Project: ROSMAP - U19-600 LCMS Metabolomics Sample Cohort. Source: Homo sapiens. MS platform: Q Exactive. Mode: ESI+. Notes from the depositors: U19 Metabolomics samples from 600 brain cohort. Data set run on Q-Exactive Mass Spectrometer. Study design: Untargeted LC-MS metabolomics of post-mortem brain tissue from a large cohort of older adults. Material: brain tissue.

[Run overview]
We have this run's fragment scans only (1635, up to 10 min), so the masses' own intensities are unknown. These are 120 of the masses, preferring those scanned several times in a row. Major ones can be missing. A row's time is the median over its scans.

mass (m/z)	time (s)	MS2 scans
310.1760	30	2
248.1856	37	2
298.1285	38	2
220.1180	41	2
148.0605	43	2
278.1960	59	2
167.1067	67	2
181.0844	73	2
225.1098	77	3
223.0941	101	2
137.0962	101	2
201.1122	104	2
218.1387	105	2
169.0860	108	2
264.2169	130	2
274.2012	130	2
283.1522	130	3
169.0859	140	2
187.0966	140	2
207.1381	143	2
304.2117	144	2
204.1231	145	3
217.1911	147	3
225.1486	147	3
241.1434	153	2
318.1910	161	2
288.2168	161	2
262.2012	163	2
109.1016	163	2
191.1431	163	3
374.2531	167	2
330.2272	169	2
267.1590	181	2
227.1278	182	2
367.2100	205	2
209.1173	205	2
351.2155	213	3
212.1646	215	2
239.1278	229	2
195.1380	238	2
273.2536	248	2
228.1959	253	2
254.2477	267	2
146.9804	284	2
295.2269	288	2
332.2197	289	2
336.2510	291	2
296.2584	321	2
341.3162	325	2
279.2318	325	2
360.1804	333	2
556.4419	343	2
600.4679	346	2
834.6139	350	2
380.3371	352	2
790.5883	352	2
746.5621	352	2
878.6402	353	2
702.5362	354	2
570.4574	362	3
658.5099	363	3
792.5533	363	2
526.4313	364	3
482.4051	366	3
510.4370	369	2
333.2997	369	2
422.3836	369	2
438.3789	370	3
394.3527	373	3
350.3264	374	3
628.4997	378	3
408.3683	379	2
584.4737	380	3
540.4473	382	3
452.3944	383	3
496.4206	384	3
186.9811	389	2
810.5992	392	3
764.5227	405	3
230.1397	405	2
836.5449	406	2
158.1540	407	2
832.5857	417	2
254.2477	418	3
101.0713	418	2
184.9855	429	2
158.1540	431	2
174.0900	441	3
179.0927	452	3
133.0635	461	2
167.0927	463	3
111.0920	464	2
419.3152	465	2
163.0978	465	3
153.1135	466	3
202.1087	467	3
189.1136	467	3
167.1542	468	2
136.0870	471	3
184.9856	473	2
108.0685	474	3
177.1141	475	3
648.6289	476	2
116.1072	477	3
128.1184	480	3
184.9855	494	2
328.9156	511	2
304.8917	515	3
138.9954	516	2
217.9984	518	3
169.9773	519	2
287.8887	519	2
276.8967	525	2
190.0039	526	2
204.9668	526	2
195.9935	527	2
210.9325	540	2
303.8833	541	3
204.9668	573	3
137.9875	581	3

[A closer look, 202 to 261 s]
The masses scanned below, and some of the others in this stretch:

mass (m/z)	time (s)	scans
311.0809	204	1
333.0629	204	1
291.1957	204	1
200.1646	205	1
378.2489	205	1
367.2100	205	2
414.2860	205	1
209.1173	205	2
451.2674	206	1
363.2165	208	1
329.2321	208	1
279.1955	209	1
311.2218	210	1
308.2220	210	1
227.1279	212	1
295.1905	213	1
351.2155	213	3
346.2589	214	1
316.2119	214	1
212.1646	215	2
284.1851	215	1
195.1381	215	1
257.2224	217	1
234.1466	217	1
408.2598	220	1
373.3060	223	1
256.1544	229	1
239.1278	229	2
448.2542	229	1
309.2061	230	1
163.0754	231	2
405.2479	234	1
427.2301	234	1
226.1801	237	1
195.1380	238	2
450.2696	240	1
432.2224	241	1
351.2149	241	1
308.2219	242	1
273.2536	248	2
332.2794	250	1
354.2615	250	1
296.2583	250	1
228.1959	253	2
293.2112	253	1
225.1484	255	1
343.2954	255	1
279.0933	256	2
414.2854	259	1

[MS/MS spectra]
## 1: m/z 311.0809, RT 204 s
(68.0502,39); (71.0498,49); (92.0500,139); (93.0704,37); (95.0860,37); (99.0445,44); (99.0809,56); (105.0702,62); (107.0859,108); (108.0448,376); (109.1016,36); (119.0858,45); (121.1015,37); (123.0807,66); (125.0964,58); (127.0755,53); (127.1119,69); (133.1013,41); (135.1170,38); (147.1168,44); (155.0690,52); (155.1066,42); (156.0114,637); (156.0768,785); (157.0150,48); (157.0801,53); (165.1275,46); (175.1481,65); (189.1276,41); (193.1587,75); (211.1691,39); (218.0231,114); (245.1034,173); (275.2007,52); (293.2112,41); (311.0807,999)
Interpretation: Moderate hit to Sulfadimethoxine, COc1cc(NS(=O)(=O)c2ccc(N)cc2)nc(OC)n1; C12H14N4O4S as [M+H]+. The formula is firmer than the structure. Could also be Sulfadoxine (COc1ncnc(NS(=O)(=O)c2ccc(N)cc2)c1OC). Compound class: Benzenoids > Benzene and substituted derivatives.
Assigned peaks: m/z 92.0500 C6H6N+ | m/z 108.0448 C6H6NO+ | m/z 156.0114 C6H6NO2S+ (loss of C6H9N3O2) | m/z 156.0768 C6H10N3O2+ (loss of C6H5NO2S) | m/z 218.0231 C6H8N3O4S+ (loss of C6H7N) | m/z 245.1034 C12H13N4O2+ (loss of H2O2S) | m/z 311.0807 C12H15N4O4S+ precursor

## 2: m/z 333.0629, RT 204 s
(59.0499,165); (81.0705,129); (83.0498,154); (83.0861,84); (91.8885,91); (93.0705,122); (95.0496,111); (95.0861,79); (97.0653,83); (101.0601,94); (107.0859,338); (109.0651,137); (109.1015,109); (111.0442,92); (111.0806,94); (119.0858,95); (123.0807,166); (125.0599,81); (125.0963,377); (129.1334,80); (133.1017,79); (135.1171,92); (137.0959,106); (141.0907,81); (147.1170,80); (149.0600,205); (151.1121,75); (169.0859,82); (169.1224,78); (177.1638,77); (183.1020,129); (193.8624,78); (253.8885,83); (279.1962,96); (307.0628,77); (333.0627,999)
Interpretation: Elutes with scan 1, and together they fit one molecule, C12H14N4O4S, as [M+H]+ there and [M+Na]+ here. [M+Na]+ of C12H14N4O4S, probably Sulfadimethoxine, COc1cc(NS(=O)(=O)c2ccc(N)cc2)nc(OC)n1. (p = 0.74). Likely class: Benzene and substituted derivatives. This ion alone may not settle the call.
Assigned peaks: m/z 59.0499 C3H7O+ | m/z 81.0705 C6H9+ | m/z 83.0498 C5H7O+ | m/z 83.0861 C6H11+ | m/z 93.0705 C7H9+ | m/z 95.0496 C6H7O+ | m/z 95.0861 C7H11+ | m/z 97.0653 C6H9O+ | m/z 101.0601 C5H9O2+ | m/z 107.0859 C8H11+ | m/z 109.0651 C7H9O+ | m/z 109.1015 C8H13+ | m/z 111.0442 C6H7O2+ | m/z 111.0806 C7H11O+ | m/z 119.0858 C9H11+ | m/z 123.0807 C8H11O+ | m/z 125.0599 C7H9O2+ | m/z 125.0963 C8H13O+ | m/z 133.1017 C10H13+ (loss of C2HN4NaO4S) | m/z 137.0959 C9H13O+ (loss of C3HN4NaO3S) | m/z 141.0907 C8H13O2+ (loss of C4HN4NaO2S) | m/z 149.0600 C9H9O2+ (loss of C3H5N4NaO2S) | m/z 169.0859 C9H13O3+ (loss of C3HN4NaOS) | m/z 183.1020 C11H14NNa+• | m/z 333.0627 C12H14N4NaO4S+ precursor

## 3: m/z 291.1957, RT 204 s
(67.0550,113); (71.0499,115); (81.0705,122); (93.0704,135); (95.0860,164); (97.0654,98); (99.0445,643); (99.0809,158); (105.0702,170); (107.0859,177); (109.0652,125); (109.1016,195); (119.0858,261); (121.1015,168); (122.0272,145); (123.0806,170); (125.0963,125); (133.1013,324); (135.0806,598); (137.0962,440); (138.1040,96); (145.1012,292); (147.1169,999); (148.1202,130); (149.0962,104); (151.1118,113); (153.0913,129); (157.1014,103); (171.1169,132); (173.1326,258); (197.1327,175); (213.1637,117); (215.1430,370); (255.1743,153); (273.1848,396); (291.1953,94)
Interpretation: Likely formula C18H26O3 ([M+H]+, ion C18H27O3+). (p = 0.81).
Assigned peaks: m/z 67.0550 C5H7+ | m/z 71.0499 C4H7O+ | m/z 81.0705 C6H9+ | m/z 93.0704 C7H9+ (loss of C11H18O3) | m/z 95.0860 C7H11+ (loss of C11H16O3) | m/z 97.0654 C6H9O+ (loss of C12H18O2) | m/z 99.0445 C5H7O2+ (loss of C13H20O) | m/z 99.0809 C6H11O+ (loss of C12H16O2) | m/z 105.0702 C8H9+ (loss of C10H18O3) | m/z 107.0859 C8H11+ (loss of C10H16O3) | m/z 109.0652 C7H9O+ (loss of C11H18O2) | m/z 109.1016 C8H13+ (loss of C10H14O3) | m/z 119.0858 C9H11+ (loss of C9H16O3) | m/z 121.1015 C9H13+ (loss of C9H14O3) | m/z 123.0806 C8H11O+ (loss of C10H16O2) | m/z 125.0963 C8H13O+ (loss of C10H14O2) | m/z 133.1013 C10H13+ (loss of C8H14O3) | m/z 135.0806 C9H11O+ (loss of C9H16O2) | m/z 137.0962 C9H13O+ (loss of C9H14O2) | m/z 145.1012 C11H13+ (loss of C7H14O3) | m/z 147.1169 C11H15+ (loss of C7H12O3) | m/z 149.0962 C10H13O+ (loss of C8H14O2) | m/z 151.1118 C10H15O+ (loss of C8H12O2) | m/z 153.0913 C9H13O2+ (loss of C9H14O) | m/z 157.1014 C12H13+ (loss of C6H14O3) | m/z 171.1169 C13H15+ (loss of C5H12O3) | m/z 173.1326 C13H17+ (loss of C5H10O3) | m/z 197.1327 C15H17+ | m/z 213.1637 C16H21+ (loss of C2H6O3) | m/z 215.1430 C15H19O+ (loss of C3H8O2) | m/z 255.1743 C18H23O+ (loss of 2 H2O) | m/z 273.1848 C18H25O2+ (loss of H2O) | m/z 291.1953 C18H27O3+ precursor

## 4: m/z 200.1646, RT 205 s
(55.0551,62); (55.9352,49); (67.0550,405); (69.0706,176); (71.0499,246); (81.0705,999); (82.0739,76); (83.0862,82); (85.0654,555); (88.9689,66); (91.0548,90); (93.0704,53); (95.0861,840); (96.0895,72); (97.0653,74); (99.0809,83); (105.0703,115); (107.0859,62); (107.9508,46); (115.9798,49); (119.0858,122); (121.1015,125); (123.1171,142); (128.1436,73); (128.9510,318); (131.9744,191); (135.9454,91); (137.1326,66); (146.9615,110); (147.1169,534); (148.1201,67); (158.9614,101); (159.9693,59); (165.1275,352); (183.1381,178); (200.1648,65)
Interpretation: Ion formula C11H22NO2+; adduct and structure open. (p = 0.96).
Assigned peaks: m/z 55.0551 C4H7+ (loss of C7H15NO2) | m/z 67.0550 C5H7+ (loss of C6H15NO2) | m/z 69.0706 C5H9+ (loss of C6H13NO2) | m/z 71.0499 C4H7O+ (loss of C7H15NO) | m/z 81.0705 C6H9+ (loss of C5H13NO2) | m/z 83.0862 C6H11+ (loss of C5H11NO2) | m/z 85.0654 C5H9O+ (loss of C6H13NO) | m/z 91.0548 C7H7+ | m/z 93.0704 C7H9+ | m/z 95.0861 C7H11+ (loss of C4H11NO2) | m/z 97.0653 C6H9O+ (loss of C5H13NO) | m/z 99.0809 C6H11O+ (loss of C5H11NO) | m/z 105.0703 C8H9+ | m/z 107.0859 C8H11+ | m/z 119.0858 C9H11+ | m/z 121.1015 C9H13+ | m/z 123.1171 C9H15+ (loss of C2H7NO2) | m/z 137.1326 C10H17+ (loss of CH5NO2) | m/z 147.1169 C11H15+ (loss of 2 H2O + NH3) | m/z 165.1275 C11H17O+ (loss of H2O + NH3) | m/z 183.1381 C11H19O2+ (loss of NH3) | m/z 200.1648 C11H22NO2+ precursor

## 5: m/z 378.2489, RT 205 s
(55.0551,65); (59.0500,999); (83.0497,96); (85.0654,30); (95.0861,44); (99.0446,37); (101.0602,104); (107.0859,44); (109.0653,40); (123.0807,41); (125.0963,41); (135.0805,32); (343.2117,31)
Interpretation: Likely formula C18H32O7 ([M+NH4]+, ion C18H36NO7+). (p = 0.97).
Assigned peaks: m/z 55.0551 C4H7+ | m/z 59.0500 C3H7O+ | m/z 83.0497 C5H7O+ | m/z 95.0861 C7H11+ | m/z 101.0602 C5H9O2+ | m/z 107.0859 C8H11+ | m/z 109.0653 C7H9O+ | m/z 123.0807 C8H11O+ | m/z 125.0963 C8H13O+

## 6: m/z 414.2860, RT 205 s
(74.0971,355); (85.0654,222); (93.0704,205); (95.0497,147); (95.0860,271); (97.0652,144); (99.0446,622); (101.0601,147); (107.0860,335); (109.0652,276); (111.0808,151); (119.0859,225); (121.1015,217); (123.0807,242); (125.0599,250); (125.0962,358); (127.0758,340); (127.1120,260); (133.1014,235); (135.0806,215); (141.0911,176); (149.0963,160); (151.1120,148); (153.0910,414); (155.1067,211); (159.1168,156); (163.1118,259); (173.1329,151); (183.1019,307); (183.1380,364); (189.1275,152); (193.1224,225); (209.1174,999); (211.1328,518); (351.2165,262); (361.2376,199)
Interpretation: Ion formula C22H40NO6+; adduct and structure open. (p = 0.97).
Assigned peaks: m/z 85.0654 C5H9O+ | m/z 93.0704 C7H9+ | m/z 95.0497 C6H7O+ | m/z 95.0860 C7H11+ | m/z 97.0652 C6H9O+ | m/z 99.0446 C5H7O2+ | m/z 101.0601 C5H9O2+ | m/z 107.0860 C8H11+ | m/z 109.0652 C7H9O+ | m/z 111.0808 C7H11O+ | m/z 119.0859 C9H11+ | m/z 121.1015 C9H13+ | m/z 123.0807 C8H11O+ | m/z 125.0599 C7H9O2+ | m/z 125.0962 C8H13O+ | m/z 127.0758 C7H11O2+ | m/z 127.1120 C8H15O+ | m/z 133.1014 C10H13+ | m/z 135.0806 C9H11O+ | m/z 141.0911 C8H13O2+ | m/z 149.0963 C10H13O+ | m/z 151.1120 C10H15O+ | m/z 153.0910 C9H13O2+ | m/z 155.1067 C9H15O2+ | m/z 159.1168 C12H15+ | m/z 163.1118 C11H15O+ | m/z 173.1329 C13H17+ | m/z 183.1019 C10H15O3+ | m/z 183.1380 C11H19O2+ | m/z 189.1275 C13H17O+ | m/z 193.1224 C12H17O2+ | m/z 209.1174 C12H17O3+ | m/z 211.1328 C12H19O3+ | m/z 351.2165 C20H31O5+ | m/z 361.2376 C22H33O4+ (loss of 2 H2O + NH3)

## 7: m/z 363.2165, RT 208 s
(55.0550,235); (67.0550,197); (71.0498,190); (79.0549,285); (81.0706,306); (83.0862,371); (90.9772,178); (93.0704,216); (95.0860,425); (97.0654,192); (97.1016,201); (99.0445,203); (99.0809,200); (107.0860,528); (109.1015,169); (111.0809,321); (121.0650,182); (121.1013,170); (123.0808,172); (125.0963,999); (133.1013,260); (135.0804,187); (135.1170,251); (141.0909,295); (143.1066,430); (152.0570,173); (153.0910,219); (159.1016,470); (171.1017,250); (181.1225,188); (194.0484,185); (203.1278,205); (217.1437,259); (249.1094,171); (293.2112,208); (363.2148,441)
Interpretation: Ion formula C21H31O5+; adduct and structure open. (p = 0.93).
Assigned peaks: m/z 55.0550 C4H7+ | m/z 67.0550 C5H7+ | m/z 71.0498 C4H7O+ | m/z 79.0549 C6H7+ | m/z 81.0706 C6H9+ | m/z 83.0862 C6H11+ | m/z 93.0704 C7H9+ | m/z 95.0860 C7H11+ | m/z 97.0654 C6H9O+ | m/z 97.1016 C7H13+ | m/z 99.0445 C5H7O2+ | m/z 99.0809 C6H11O+ | m/z 107.0860 C8H11+ | m/z 109.1015 C8H13+ | m/z 111.0809 C7H11O+ | m/z 121.0650 C8H9O+ | m/z 121.1013 C9H13+ | m/z 123.0808 C8H11O+ | m/z 125.0963 C8H13O+ | m/z 133.1013 C10H13+ | m/z 135.0804 C9H11O+ | m/z 135.1170 C10H15+ | m/z 141.0909 C8H13O2+ | m/z 143.1066 C8H15O2+ | m/z 153.0910 C9H13O2+ | m/z 159.1016 C8H15O3+ | m/z 171.1017 C9H15O3+ (loss of C12H16O2) | m/z 181.1225 C11H17O2+ (loss of C10H14O3) | m/z 203.1278 C10H19O4+ (loss of C11H12O) | m/z 217.1437 C11H21O4+ (loss of C10H10O) | m/z 293.2112 C18H29O3+ (loss of C3H2O2) | m/z 363.2148 C21H31O5+ precursor

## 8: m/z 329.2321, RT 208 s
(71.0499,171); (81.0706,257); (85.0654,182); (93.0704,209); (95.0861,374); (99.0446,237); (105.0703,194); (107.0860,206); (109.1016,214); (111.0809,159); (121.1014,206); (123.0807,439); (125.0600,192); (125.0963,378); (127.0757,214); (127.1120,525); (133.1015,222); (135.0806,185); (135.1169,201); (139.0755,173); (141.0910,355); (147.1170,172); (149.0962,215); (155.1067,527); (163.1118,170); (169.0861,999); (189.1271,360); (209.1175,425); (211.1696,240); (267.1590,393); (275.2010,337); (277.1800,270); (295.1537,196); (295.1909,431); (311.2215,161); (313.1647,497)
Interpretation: Best ion formula, uncertain: C18H33O5+. (p = 0.87).
Assigned peaks: m/z 71.0499 C4H7O+ | m/z 81.0706 C6H9+ | m/z 85.0654 C5H9O+ | m/z 93.0704 C7H9+ | m/z 95.0861 C7H11+ | m/z 99.0446 C5H7O2+ | m/z 105.0703 C8H9+ | m/z 107.0860 C8H11+ | m/z 109.1016 C8H13+ | m/z 111.0809 C7H11O+ | m/z 121.1014 C9H13+ | m/z 123.0807 C8H11O+ | m/z 125.0600 C7H9O2+ | m/z 125.0963 C8H13O+ | m/z 127.0757 C7H11O2+ | m/z 127.1120 C8H15O+ | m/z 133.1015 C10H13+ | m/z 135.0806 C9H11O+ | m/z 135.1169 C10H15+ (loss of C8H18O5) | m/z 139.0755 C8H11O2+ (loss of C10H22O3) | m/z 141.0910 C8H13O2+ (loss of C10H20O3) | m/z 147.1170 C11H15+ | m/z 149.0962 C10H13O+ | m/z 155.1067 C9H15O2+ (loss of C9H18O3) | m/z 163.1118 C11H15O+ | m/z 169.0861 C9H13O3+ (loss of C9H20O2) | m/z 211.1696 C13H23O2+ (loss of C5H10O3) | m/z 267.1590 C15H23O4+ | m/z 275.2010 C18H27O2+ (loss of 3 H2O) | m/z 277.1800 C17H25O3+ | m/z 295.1909 C17H27O4+

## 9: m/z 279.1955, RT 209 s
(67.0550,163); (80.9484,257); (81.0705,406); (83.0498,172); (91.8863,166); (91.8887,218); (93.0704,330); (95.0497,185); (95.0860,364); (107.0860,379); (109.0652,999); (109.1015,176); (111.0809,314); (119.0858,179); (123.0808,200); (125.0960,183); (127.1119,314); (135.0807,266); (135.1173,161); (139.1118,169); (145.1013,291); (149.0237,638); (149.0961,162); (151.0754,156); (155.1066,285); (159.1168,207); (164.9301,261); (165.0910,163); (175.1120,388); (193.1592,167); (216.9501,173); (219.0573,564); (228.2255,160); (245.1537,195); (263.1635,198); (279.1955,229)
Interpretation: Ion formula C17H27O3+; adduct and structure open. (p = 0.98).
Assigned peaks: m/z 67.0550 C5H7+ | m/z 81.0705 C6H9+ (loss of C11H18O3) | m/z 83.0498 C5H7O+ (loss of C12H20O2) | m/z 93.0704 C7H9+ (loss of C10H18O3) | m/z 95.0497 C6H7O+ (loss of C11H20O2) | m/z 95.0860 C7H11+ (loss of C10H16O3) | m/z 107.0860 C8H11+ (loss of C9H16O3) | m/z 109.0652 C7H9O+ (loss of C10H18O2) | m/z 109.1015 C8H13+ (loss of C9H14O3) | m/z 111.0809 C7H11O+ (loss of C10H16O2) | m/z 119.0858 C9H11+ (loss of C8H16O3) | m/z 123.0808 C8H11O+ (loss of C9H16O2) | m/z 125.0960 C8H13O+ (loss of C9H14O2) | m/z 127.1119 C8H15O+ (loss of C9H12O2) | m/z 135.0807 C9H11O+ (loss of C8H16O2) | m/z 135.1173 C10H15+ (loss of C7H12O3) | m/z 139.1118 C9H15O+ (loss of C8H12O2) | m/z 145.1013 C11H13+ (loss of C6H14O3) | m/z 149.0961 C10H13O+ (loss of C7H14O2) | m/z 151.0754 C9H11O2+ (loss of C8H16O) | m/z 155.1066 C9H15O2+ (loss of C8H12O) | m/z 159.1168 C12H15+ (loss of C5H12O3) | m/z 165.0910 C10H13O2+ (loss of C7H14O) | m/z 175.1120 C12H15O+ (loss of C5H12O2) | m/z 193.1592 C13H21O+ (loss of C4H6O2) | m/z 245.1537 C16H21O2+ | m/z 279.1955 C17H27O3+ precursor

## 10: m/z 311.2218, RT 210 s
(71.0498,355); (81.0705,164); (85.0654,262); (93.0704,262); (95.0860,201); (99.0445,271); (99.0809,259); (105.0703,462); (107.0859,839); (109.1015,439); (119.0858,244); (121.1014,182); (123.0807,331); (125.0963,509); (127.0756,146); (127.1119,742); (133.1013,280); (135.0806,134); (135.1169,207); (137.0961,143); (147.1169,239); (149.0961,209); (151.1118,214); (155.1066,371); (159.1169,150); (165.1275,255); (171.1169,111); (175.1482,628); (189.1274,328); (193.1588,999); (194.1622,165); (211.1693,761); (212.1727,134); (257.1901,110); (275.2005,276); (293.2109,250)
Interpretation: Ion formula C18H31O4+; adduct and structure open. (p = 1.00).
Assigned peaks: m/z 71.0498 C4H7O+ | m/z 81.0705 C6H9+ | m/z 85.0654 C5H9O+ | m/z 93.0704 C7H9+ | m/z 95.0860 C7H11+ | m/z 99.0445 C5H7O2+ | m/z 99.0809 C6H11O+ | m/z 105.0703 C8H9+ | m/z 107.0859 C8H11+ | m/z 109.1015 C8H13+ | m/z 119.0858 C9H11+ (loss of C9H20O4) | m/z 121.1014 C9H13+ (loss of C9H18O4) | m/z 123.0807 C8H11O+ (loss of C10H20O3) | m/z 125.0963 C8H13O+ (loss of C10H18O3) | m/z 127.0756 C7H11O2+ (loss of C11H20O2) | m/z 127.1119 C8H15O+ (loss of C10H16O3) | m/z 133.1013 C10H13+ (loss of C8H18O4) | m/z 135.0806 C9H11O+ (loss of C9H20O3) | m/z 135.1169 C10H15+ (loss of C8H16O4) | m/z 137.0961 C9H13O+ (loss of C9H18O3) | m/z 147.1169 C11H15+ (loss of C7H16O4) | m/z 149.0961 C10H13O+ (loss of C8H18O3) | m/z 151.1118 C10H15O+ (loss of C8H16O3) | m/z 155.1066 C9H15O2+ (loss of C9H16O2) | m/z 159.1169 C12H15+ | m/z 165.1275 C11H17O+ (loss of C7H14O3) | m/z 171.1169 C13H15+ | m/z 175.1482 C13H19+ (loss of C5H12O4) | m/z 193.1588 C13H21O+ (loss of C5H10O3) | m/z 211.1693 C13H23O2+ (loss of C5H8O2) | m/z 257.1901 C18H25O+ (loss of 3 H2O) | m/z 275.2005 C18H27O2+ (loss of 2 H2O) | m/z 293.2109 C18H29O3+ (loss of H2O)

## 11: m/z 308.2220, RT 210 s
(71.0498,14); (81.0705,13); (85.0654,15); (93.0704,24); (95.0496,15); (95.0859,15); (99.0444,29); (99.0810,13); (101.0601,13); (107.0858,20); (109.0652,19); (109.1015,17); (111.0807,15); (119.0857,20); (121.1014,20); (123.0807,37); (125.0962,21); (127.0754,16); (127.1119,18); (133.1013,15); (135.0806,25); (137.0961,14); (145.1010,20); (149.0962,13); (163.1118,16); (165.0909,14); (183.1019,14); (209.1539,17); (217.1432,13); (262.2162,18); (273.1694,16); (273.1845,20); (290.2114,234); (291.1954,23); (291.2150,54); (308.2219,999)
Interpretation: Ion formula C18H30NO3+; adduct and structure open. (p = 1.00).
Assigned peaks: m/z 71.0498 C4H7O+ | m/z 81.0705 C6H9+ | m/z 85.0654 C5H9O+ | m/z 93.0704 C7H9+ | m/z 95.0496 C6H7O+ | m/z 95.0859 C7H11+ | m/z 99.0444 C5H7O2+ | m/z 99.0810 C6H11O+ | m/z 101.0601 C5H9O2+ | m/z 107.0858 C8H11+ | m/z 109.0652 C7H9O+ (loss of C11H21NO2) | m/z 109.1015 C8H13+ (loss of C10H17NO3) | m/z 111.0807 C7H11O+ (loss of C11H19NO2) | m/z 119.0857 C9H11+ (loss of C9H19NO3) | m/z 121.1014 C9H13+ (loss of C9H17NO3) | m/z 123.0807 C8H11O+ (loss of C10H19NO2) | m/z 125.0962 C8H13O+ (loss of C10H17NO2) | m/z 127.0754 C7H11O2+ (loss of C11H19NO) | m/z 127.1119 C8H15O+ (loss of C10H15NO2) | m/z 133.1013 C10H13+ (loss of C8H17NO3) | m/z 135.0806 C9H11O+ (loss of C9H19NO2) | m/z 137.0961 C9H13O+ (loss of C9H17NO2) | m/z 145.1010 C11H13+ (loss of C7H17NO3) | m/z 149.0962 C10H13O+ (loss of C8H17NO2) | m/z 163.1118 C11H15O+ (loss of C7H15NO2) | m/z 165.0909 C10H13O2+ (loss of C8H17NO) | m/z 183.1019 C10H15O3+ (loss of C8H15N) | m/z 209.1539 C13H21O2+ (loss of C5H9NO) | m/z 290.2114 C18H28NO2+ (loss of H2O) | m/z 291.1954 C18H27O3+ (loss of NH3) | m/z 308.2219 C18H30NO3+ precursor

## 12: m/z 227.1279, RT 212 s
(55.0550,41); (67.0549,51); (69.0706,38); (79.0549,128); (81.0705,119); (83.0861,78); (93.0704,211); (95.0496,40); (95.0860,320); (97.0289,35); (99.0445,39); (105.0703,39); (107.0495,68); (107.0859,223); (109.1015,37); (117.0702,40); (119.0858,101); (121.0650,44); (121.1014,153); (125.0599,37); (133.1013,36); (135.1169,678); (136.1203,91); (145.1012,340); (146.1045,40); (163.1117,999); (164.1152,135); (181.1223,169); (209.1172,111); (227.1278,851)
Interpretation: Ion formula C12H19O4+; adduct and structure open. (p = 1.00).
Assigned peaks: m/z 55.0550 C4H7+ (loss of C8H12O4) | m/z 67.0549 C5H7+ (loss of C7H12O4) | m/z 79.0549 C6H7+ (loss of C6H12O4) | m/z 81.0705 C6H9+ (loss of C6H10O4) | m/z 83.0861 C6H11+ (loss of C6H8O4) | m/z 93.0704 C7H9+ (loss of C5H10O4) | m/z 95.0496 C6H7O+ (loss of C6H12O3) | m/z 95.0860 C7H11+ (loss of C5H8O4) | m/z 107.0495 C7H7O+ (loss of C5H12O3) | m/z 107.0859 C8H11+ (loss of C4H8O4) | m/z 119.0858 C9H11+ (loss of C3H8O4) | m/z 121.0650 C8H9O+ (loss of C4H10O3) | m/z 121.1014 C9H13+ (loss of C3H6O4) | m/z 135.1169 C10H15+ (loss of C2H4O4) | m/z 145.1012 C11H13+ | m/z 163.1117 C11H15O+ (loss of CH2O2 + H2O) | m/z 181.1223 C11H17O2+ (loss of CH2O2) | m/z 209.1172 C12H17O3+ (loss of H2O) | m/z 227.1278 C12H19O4+ precursor

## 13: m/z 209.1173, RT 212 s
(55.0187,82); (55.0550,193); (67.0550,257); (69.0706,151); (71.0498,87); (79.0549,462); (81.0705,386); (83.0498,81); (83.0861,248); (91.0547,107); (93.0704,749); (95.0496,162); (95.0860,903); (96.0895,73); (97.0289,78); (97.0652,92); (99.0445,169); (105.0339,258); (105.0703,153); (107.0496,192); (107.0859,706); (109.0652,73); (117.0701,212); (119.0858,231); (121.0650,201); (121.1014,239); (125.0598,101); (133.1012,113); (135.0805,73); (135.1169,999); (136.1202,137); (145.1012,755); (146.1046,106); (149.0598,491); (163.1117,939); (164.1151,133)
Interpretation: Ion formula C12H17O3+; adduct and structure open. (p = 1.00).
Assigned peaks: m/z 55.0187 C3H3O+ (loss of C9H14O2) | m/z 55.0550 C4H7+ (loss of C8H10O3) | m/z 67.0550 C5H7+ (loss of C7H10O3) | m/z 69.0706 C5H9+ (loss of C7H8O3) | m/z 71.0498 C4H7O+ (loss of C8H10O2) | m/z 79.0549 C6H7+ (loss of C6H10O3) | m/z 81.0705 C6H9+ (loss of C6H8O3) | m/z 83.0498 C5H7O+ (loss of C7H10O2) | m/z 83.0861 C6H11+ (loss of C6H6O3) | m/z 91.0547 C7H7+ (loss of C5H10O3) | m/z 93.0704 C7H9+ (loss of C5H8O3) | m/z 95.0496 C6H7O+ (loss of C6H10O2) | m/z 95.0860 C7H11+ (loss of C5H6O3) | m/z 97.0289 C5H5O2+ (loss of C7H12O) | m/z 97.0652 C6H9O+ (loss of C6H8O2) | m/z 99.0445 C5H7O2+ (loss of C7H10O) | m/z 105.0339 C7H5O+ (loss of C5H12O2) | m/z 105.0703 C8H9+ (loss of C4H8O3) | m/z 107.0496 C7H7O+ (loss of C5H10O2) | m/z 107.0859 C8H11+ (loss of C4H6O3) | m/z 109.0652 C7H9O+ (loss of C5H8O2) | m/z 117.0701 C9H9+ (loss of C3H8O3) | m/z 119.0858 C9H11+ (loss of C3H6O3) | m/z 121.0650 C8H9O+ (loss of C4H8O2) | m/z 121.1014 C9H13+ (loss of C3H4O3) | m/z 125.0598 C7H9O2+ (loss of C5H8O) | m/z 133.1012 C10H13+ (loss of C2H4O3) | m/z 135.0805 C9H11O+ (loss of C3H6O2) | m/z 135.1169 C10H15+ (loss of C2H2O3) | m/z 145.1012 C11H13+ (loss of CH2O2 + H2O) | m/z 149.0598 C9H9O2+ (loss of C3H8O) | m/z 163.1117 C11H15O+ (loss of CH2O2)

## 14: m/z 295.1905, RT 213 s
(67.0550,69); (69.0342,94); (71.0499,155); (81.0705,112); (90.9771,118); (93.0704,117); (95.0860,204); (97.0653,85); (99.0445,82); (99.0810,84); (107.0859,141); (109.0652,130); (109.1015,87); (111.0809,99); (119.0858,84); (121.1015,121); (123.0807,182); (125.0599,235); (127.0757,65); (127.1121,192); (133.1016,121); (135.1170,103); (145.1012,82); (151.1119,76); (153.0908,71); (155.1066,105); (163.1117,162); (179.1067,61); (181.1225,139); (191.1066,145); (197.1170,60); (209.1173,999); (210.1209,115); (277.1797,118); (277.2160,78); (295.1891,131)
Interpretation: Ion formula C17H27O4+; adduct and structure open. (p = 1.00).
Assigned peaks: m/z 67.0550 C5H7+ | m/z 69.0342 C4H5O+ | m/z 71.0499 C4H7O+ | m/z 81.0705 C6H9+ | m/z 93.0704 C7H9+ | m/z 95.0860 C7H11+ | m/z 97.0653 C6H9O+ (loss of C11H18O3) | m/z 99.0445 C5H7O2+ (loss of C12H20O2) | m/z 99.0810 C6H11O+ (loss of C11H16O3) | m/z 107.0859 C8H11+ (loss of C9H16O4) | m/z 109.0652 C7H9O+ (loss of C10H18O3) | m/z 109.1015 C8H13+ (loss of C9H14O4) | m/z 111.0809 C7H11O+ (loss of C10H16O3) | m/z 119.0858 C9H11+ (loss of C8H16O4) | m/z 121.1015 C9H13+ (loss of C8H14O4) | m/z 123.0807 C8H11O+ (loss of C9H16O3) | m/z 125.0599 C7H9O2+ (loss of C10H18O2) | m/z 127.0757 C7H11O2+ (loss of C10H16O2) | m/z 127.1121 C8H15O+ (loss of C9H12O3) | m/z 133.1016 C10H13+ (loss of C7H14O4) | m/z 135.1170 C10H15+ (loss of C7H12O4) | m/z 145.1012 C11H13+ (loss of C6H14O4) | m/z 151.1119 C10H15O+ (loss of C7H12O3) | m/z 153.0908 C9H13O2+ (loss of C8H14O2) | m/z 155.1066 C9H15O2+ (loss of C8H12O2) | m/z 163.1117 C11H15O+ (loss of C6H12O3) | m/z 179.1067 C11H15O2+ (loss of C6H12O2) | m/z 181.1225 C11H17O2+ (loss of C6H10O2) | m/z 191.1066 C12H15O2+ (loss of C5H12O2) | m/z 197.1170 C11H17O3+ (loss of C6H10O) | m/z 209.1173 C12H17O3+ (loss of C5H10O) | m/z 277.1797 C17H25O3+ (loss of H2O) | m/z 295.1891 C17H27O4+ precursor

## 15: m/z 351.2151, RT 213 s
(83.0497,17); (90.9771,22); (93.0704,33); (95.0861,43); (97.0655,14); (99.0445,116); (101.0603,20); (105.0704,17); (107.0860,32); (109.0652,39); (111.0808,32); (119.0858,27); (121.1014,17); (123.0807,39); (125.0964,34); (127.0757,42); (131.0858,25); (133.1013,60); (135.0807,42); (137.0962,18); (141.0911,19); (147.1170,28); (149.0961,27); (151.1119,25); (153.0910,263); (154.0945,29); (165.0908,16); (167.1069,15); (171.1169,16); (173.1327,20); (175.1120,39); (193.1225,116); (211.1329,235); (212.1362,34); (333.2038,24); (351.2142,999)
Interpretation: Best ion formula, uncertain: C18H32NaO5+. (p = 0.64).
Assigned peaks: m/z 83.0497 C5H7O+ | m/z 93.0704 C7H9+ | m/z 95.0861 C7H11+ | m/z 97.0655 C6H9O+ | m/z 99.0445 C5H7O2+ | m/z 101.0603 C5H9O2+ | m/z 105.0704 C8H9+ | m/z 107.0860 C8H11+ | m/z 109.0652 C7H9O+ | m/z 111.0808 C7H11O+ | m/z 119.0858 C9H11+ | m/z 121.1014 C9H13+ | m/z 123.0807 C8H11O+ | m/z 125.0964 C8H13O+ | m/z 127.0757 C7H11O2+ | m/z 131.0858 C10H11+ | m/z 133.1013 C10H13+ | m/z 135.0807 C9H11O+ | m/z 137.0962 C9H13O+ | m/z 141.0911 C8H13O2+ | m/z 147.1170 C11H15+ | m/z 149.0961 C10H13O+ | m/z 151.1119 C10H15O+ | m/z 153.0910 C9H13O2+ (loss of C9H19NaO3) | m/z 165.0908 C10H13O2+ | m/z 167.1069 C10H15O2+ (loss of C8H17NaO3) | m/z 171.1169 C13H15+ | m/z 173.1327 C13H17+ | m/z 175.1120 C12H15O+ | m/z 193.1225 C12H17O2+ | m/z 211.1329 C12H19O3+ (loss of C6H13NaO2) | m/z 333.2038 C18H30NaO4+ (loss of H2O) | m/z 351.2142 C18H32NaO5+ precursor

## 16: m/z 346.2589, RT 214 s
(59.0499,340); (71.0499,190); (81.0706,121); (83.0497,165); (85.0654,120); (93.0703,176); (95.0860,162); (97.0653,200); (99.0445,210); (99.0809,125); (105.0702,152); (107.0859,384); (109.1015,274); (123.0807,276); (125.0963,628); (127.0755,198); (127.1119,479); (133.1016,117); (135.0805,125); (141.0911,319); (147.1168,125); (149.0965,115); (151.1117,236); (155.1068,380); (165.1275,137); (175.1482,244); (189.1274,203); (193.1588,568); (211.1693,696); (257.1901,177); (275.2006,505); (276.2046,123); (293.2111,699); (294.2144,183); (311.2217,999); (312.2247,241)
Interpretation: Likely formula C18H32O5 ([M+NH4]+, ion C18H36NO5+). (p = 0.99).
Assigned peaks: m/z 59.0499 C3H7O+ | m/z 71.0499 C4H7O+ | m/z 81.0706 C6H9+ | m/z 83.0497 C5H7O+ | m/z 85.0654 C5H9O+ | m/z 93.0703 C7H9+ | m/z 95.0860 C7H11+ | m/z 97.0653 C6H9O+ | m/z 99.0445 C5H7O2+ | m/z 99.0809 C6H11O+ | m/z 105.0702 C8H9+ | m/z 107.0859 C8H11+ | m/z 109.1015 C8H13+ | m/z 123.0807 C8H11O+ | m/z 125.0963 C8H13O+ | m/z 127.0755 C7H11O2+ | m/z 127.1119 C8H15O+ | m/z 133.1016 C10H13+ | m/z 135.0805 C9H11O+ | m/z 141.0911 C8H13O2+ | m/z 147.1168 C11H15+ | m/z 149.0965 C10H13O+ | m/z 151.1117 C10H15O+ | m/z 155.1068 C9H15O2+ (loss of C9H21NO3) | m/z 165.1275 C11H17O+ | m/z 175.1482 C13H19+ | m/z 189.1274 C13H17O+ | m/z 211.1693 C13H23O2+ (loss of C5H13NO3) | m/z 257.1901 C18H25O+ | m/z 275.2006 C18H27O2+ | m/z 293.2111 C18H29O3+ (loss of 2 H2O + NH3) | m/z 311.2217 C18H31O4+ (loss of H2O + NH3)

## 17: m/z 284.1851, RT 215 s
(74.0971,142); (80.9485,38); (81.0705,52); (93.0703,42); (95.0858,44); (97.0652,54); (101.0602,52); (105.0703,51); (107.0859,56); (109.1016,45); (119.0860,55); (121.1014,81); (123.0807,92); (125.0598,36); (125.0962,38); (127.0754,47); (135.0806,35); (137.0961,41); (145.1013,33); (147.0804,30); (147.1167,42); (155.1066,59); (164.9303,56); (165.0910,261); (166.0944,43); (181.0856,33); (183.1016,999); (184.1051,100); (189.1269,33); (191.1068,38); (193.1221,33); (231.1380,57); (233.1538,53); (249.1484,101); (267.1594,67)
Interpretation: Likely formula C15H22O4 ([M+NH4]+, ion C15H26NO4+). (p = 0.96).
Assigned peaks: m/z 81.0705 C6H9+ | m/z 93.0703 C7H9+ (loss of C8H17NO4) | m/z 95.0858 C7H11+ (loss of C8H15NO4) | m/z 97.0652 C6H9O+ (loss of C9H17NO3) | m/z 101.0602 C5H9O2+ (loss of C10H17NO2) | m/z 105.0703 C8H9+ (loss of C7H17NO4) | m/z 107.0859 C8H11+ (loss of C7H15NO4) | m/z 109.1016 C8H13+ (loss of C7H13NO4) | m/z 119.0860 C9H11+ (loss of C6H15NO4) | m/z 121.1014 C9H13+ (loss of C6H13NO4) | m/z 123.0807 C8H11O+ (loss of C7H15NO3) | m/z 127.0754 C7H11O2+ (loss of C8H15NO2) | m/z 137.0961 C9H13O+ (loss of C6H13NO3) | m/z 147.1167 C11H15+ (loss of C4H11NO4) | m/z 155.1066 C9H15O2+ (loss of C6H11NO2) | m/z 165.0910 C10H13O2+ (loss of C5H13NO2) | m/z 183.1016 C10H15O3+ (loss of C5H11NO) | m/z 231.1380 C15H19O2+ (loss of 2 H2O + NH3) | m/z 249.1484 C15H21O3+ (loss of H2O + NH3) | m/z 267.1594 C15H23O4+ (loss of NH3)

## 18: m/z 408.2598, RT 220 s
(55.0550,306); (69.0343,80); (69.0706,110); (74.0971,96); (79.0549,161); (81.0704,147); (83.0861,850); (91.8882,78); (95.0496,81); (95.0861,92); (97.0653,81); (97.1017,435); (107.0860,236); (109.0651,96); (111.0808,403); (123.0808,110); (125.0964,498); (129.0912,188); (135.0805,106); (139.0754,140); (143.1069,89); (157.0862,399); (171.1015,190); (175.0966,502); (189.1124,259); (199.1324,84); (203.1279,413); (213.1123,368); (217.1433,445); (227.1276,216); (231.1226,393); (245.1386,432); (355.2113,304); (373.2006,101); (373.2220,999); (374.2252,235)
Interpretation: Likely formula C19H34O8 ([M+NH4]+, ion C19H38NO8+). (p = 0.98).
Assigned peaks: m/z 55.0550 C4H7+ | m/z 69.0343 C4H5O+ | m/z 69.0706 C5H9+ | m/z 79.0549 C6H7+ | m/z 81.0704 C6H9+ | m/z 83.0861 C6H11+ | m/z 95.0496 C6H7O+ | m/z 95.0861 C7H11+ | m/z 97.0653 C6H9O+ | m/z 97.1017 C7H13+ | m/z 107.0860 C8H11+ | m/z 109.0651 C7H9O+ | m/z 111.0808 C7H11O+ | m/z 123.0808 C8H11O+ | m/z 125.0964 C8H13O+ | m/z 129.0912 C7H13O2+ | m/z 135.0805 C9H11O+ | m/z 139.0754 C8H11O2+ | m/z 143.1069 C8H15O2+ | m/z 157.0862 C8H13O3+ | m/z 171.1015 C9H15O3+ | m/z 175.0966 C8H15O4+ | m/z 189.1124 C9H17O4+ | m/z 199.1324 C11H19O3+ | m/z 203.1279 C10H19O4+ | m/z 213.1123 C11H17O4+ | m/z 217.1433 C11H21O4+ (loss of C8H17NO4) | m/z 231.1226 C11H19O5+ (loss of C8H19NO3) | m/z 245.1386 C12H21O5+ (loss of C7H17NO3) | m/z 373.2220 C19H33O7+ (loss of H2O + NH3)

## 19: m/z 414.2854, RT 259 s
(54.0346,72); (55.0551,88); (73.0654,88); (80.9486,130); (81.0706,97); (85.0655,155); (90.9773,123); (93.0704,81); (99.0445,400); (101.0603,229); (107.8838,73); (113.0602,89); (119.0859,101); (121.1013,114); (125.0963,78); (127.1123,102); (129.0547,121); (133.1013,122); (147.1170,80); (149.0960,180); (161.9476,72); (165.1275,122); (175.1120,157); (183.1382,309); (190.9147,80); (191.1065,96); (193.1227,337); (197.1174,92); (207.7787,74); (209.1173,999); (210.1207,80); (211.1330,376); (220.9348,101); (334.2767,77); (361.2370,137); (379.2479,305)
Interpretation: Likely formula C22H36O6 ([M+NH4]+, ion C22H40NO6+). (p = 0.92).
Assigned peaks: m/z 55.0551 C4H7+ | m/z 73.0654 C4H9O+ | m/z 81.0706 C6H9+ | m/z 85.0655 C5H9O+ | m/z 93.0704 C7H9+ | m/z 99.0445 C5H7O2+ | m/z 101.0603 C5H9O2+ | m/z 113.0602 C6H9O2+ | m/z 119.0859 C9H11+ | m/z 121.1013 C9H13+ | m/z 125.0963 C8H13O+ | m/z 127.1123 C8H15O+ | m/z 129.0547 C6H9O3+ | m/z 133.1013 C10H13+ | m/z 147.1170 C11H15+ | m/z 149.0960 C10H13O+ | m/z 165.1275 C11H17O+ | m/z 175.1120 C12H15O+ | m/z 183.1382 C11H19O2+ | m/z 191.1065 C12H15O2+ | m/z 193.1227 C12H17O2+ | m/z 197.1174 C11H17O3+ | m/z 209.1173 C12H17O3+ | m/z 211.1330 C12H19O3+ | m/z 379.2479 C22H35O5+ (loss of H2O + NH3)

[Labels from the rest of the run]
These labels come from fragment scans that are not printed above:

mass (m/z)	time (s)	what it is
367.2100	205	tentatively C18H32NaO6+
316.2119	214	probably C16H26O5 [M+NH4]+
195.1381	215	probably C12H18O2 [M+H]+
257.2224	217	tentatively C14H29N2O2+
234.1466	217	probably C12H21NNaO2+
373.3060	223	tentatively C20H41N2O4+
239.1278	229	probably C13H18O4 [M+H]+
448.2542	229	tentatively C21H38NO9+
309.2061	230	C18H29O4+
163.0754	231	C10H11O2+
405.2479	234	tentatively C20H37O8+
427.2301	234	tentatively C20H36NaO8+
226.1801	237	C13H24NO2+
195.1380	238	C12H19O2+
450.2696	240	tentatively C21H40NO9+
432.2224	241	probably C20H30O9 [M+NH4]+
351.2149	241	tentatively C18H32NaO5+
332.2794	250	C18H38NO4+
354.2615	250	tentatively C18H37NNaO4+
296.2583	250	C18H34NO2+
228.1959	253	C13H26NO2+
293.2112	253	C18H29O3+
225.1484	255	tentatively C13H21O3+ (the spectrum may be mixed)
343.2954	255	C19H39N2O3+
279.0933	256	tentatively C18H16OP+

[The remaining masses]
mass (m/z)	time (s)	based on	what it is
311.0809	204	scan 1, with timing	probably [M+H]+ of the molecule that gives 333.0629 (likely Sulfadimethoxine), often an added standard
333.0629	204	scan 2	likely Sulfadimethoxine, C12H14N4O4S [M+Na]+, often an added standard
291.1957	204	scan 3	probably C18H26O3 [M+H]+
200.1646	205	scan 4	C11H22NO2+
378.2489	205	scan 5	probably C18H32O7 [M+NH4]+
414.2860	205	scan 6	C22H40NO6+
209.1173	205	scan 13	C12H17O3+
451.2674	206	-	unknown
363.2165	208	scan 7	C21H31O5+
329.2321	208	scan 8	tentatively C18H33O5+
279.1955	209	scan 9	C17H27O3+
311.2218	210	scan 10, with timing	probably [M+H-H2O]+ of the molecule that gives 346.2589 (C18H32O5)
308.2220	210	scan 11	C18H30NO3+
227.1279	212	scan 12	C12H19O4+
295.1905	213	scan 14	C17H27O4+
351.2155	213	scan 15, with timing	probably [M+Na]+ of the molecule that gives 346.2589 (C18H32O5)
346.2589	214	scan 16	probably C18H32O5 [M+NH4]+
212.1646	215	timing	probably [M+NH4]+ of the molecule that gives 195.1381 (C12H18O2)
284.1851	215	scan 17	probably C15H22O4 [M+NH4]+
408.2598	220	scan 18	probably C19H34O8 [M+NH4]+
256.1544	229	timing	probably [M+NH4]+ of the molecule that gives 239.1278 (C13H18O4)
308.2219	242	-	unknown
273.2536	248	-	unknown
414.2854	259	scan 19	probably C22H36O6 [M+NH4]+

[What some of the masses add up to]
- At 204 s, 2 masses probably come from one molecule, likely Sulfadimethoxine (C12H14N4O4S), often an added standard: 333.0629 [M+Na]+ and 311.0809 [M+H]+.
- At 214 s, 3 masses probably come from one molecule, C18H32O5: 346.2589 [M+NH4]+, 351.2155 [M+Na]+ and 311.2218 [M+H-H2O]+.
- At 215 s, 2 masses probably come from one molecule, C12H18O2: 195.1381 [M+H]+ and 212.1646 [M+NH4]+.
- At 229 s, 2 masses probably come from one molecule, C13H18O4: 239.1278 [M+H]+ and 256.1544 [M+NH4]+.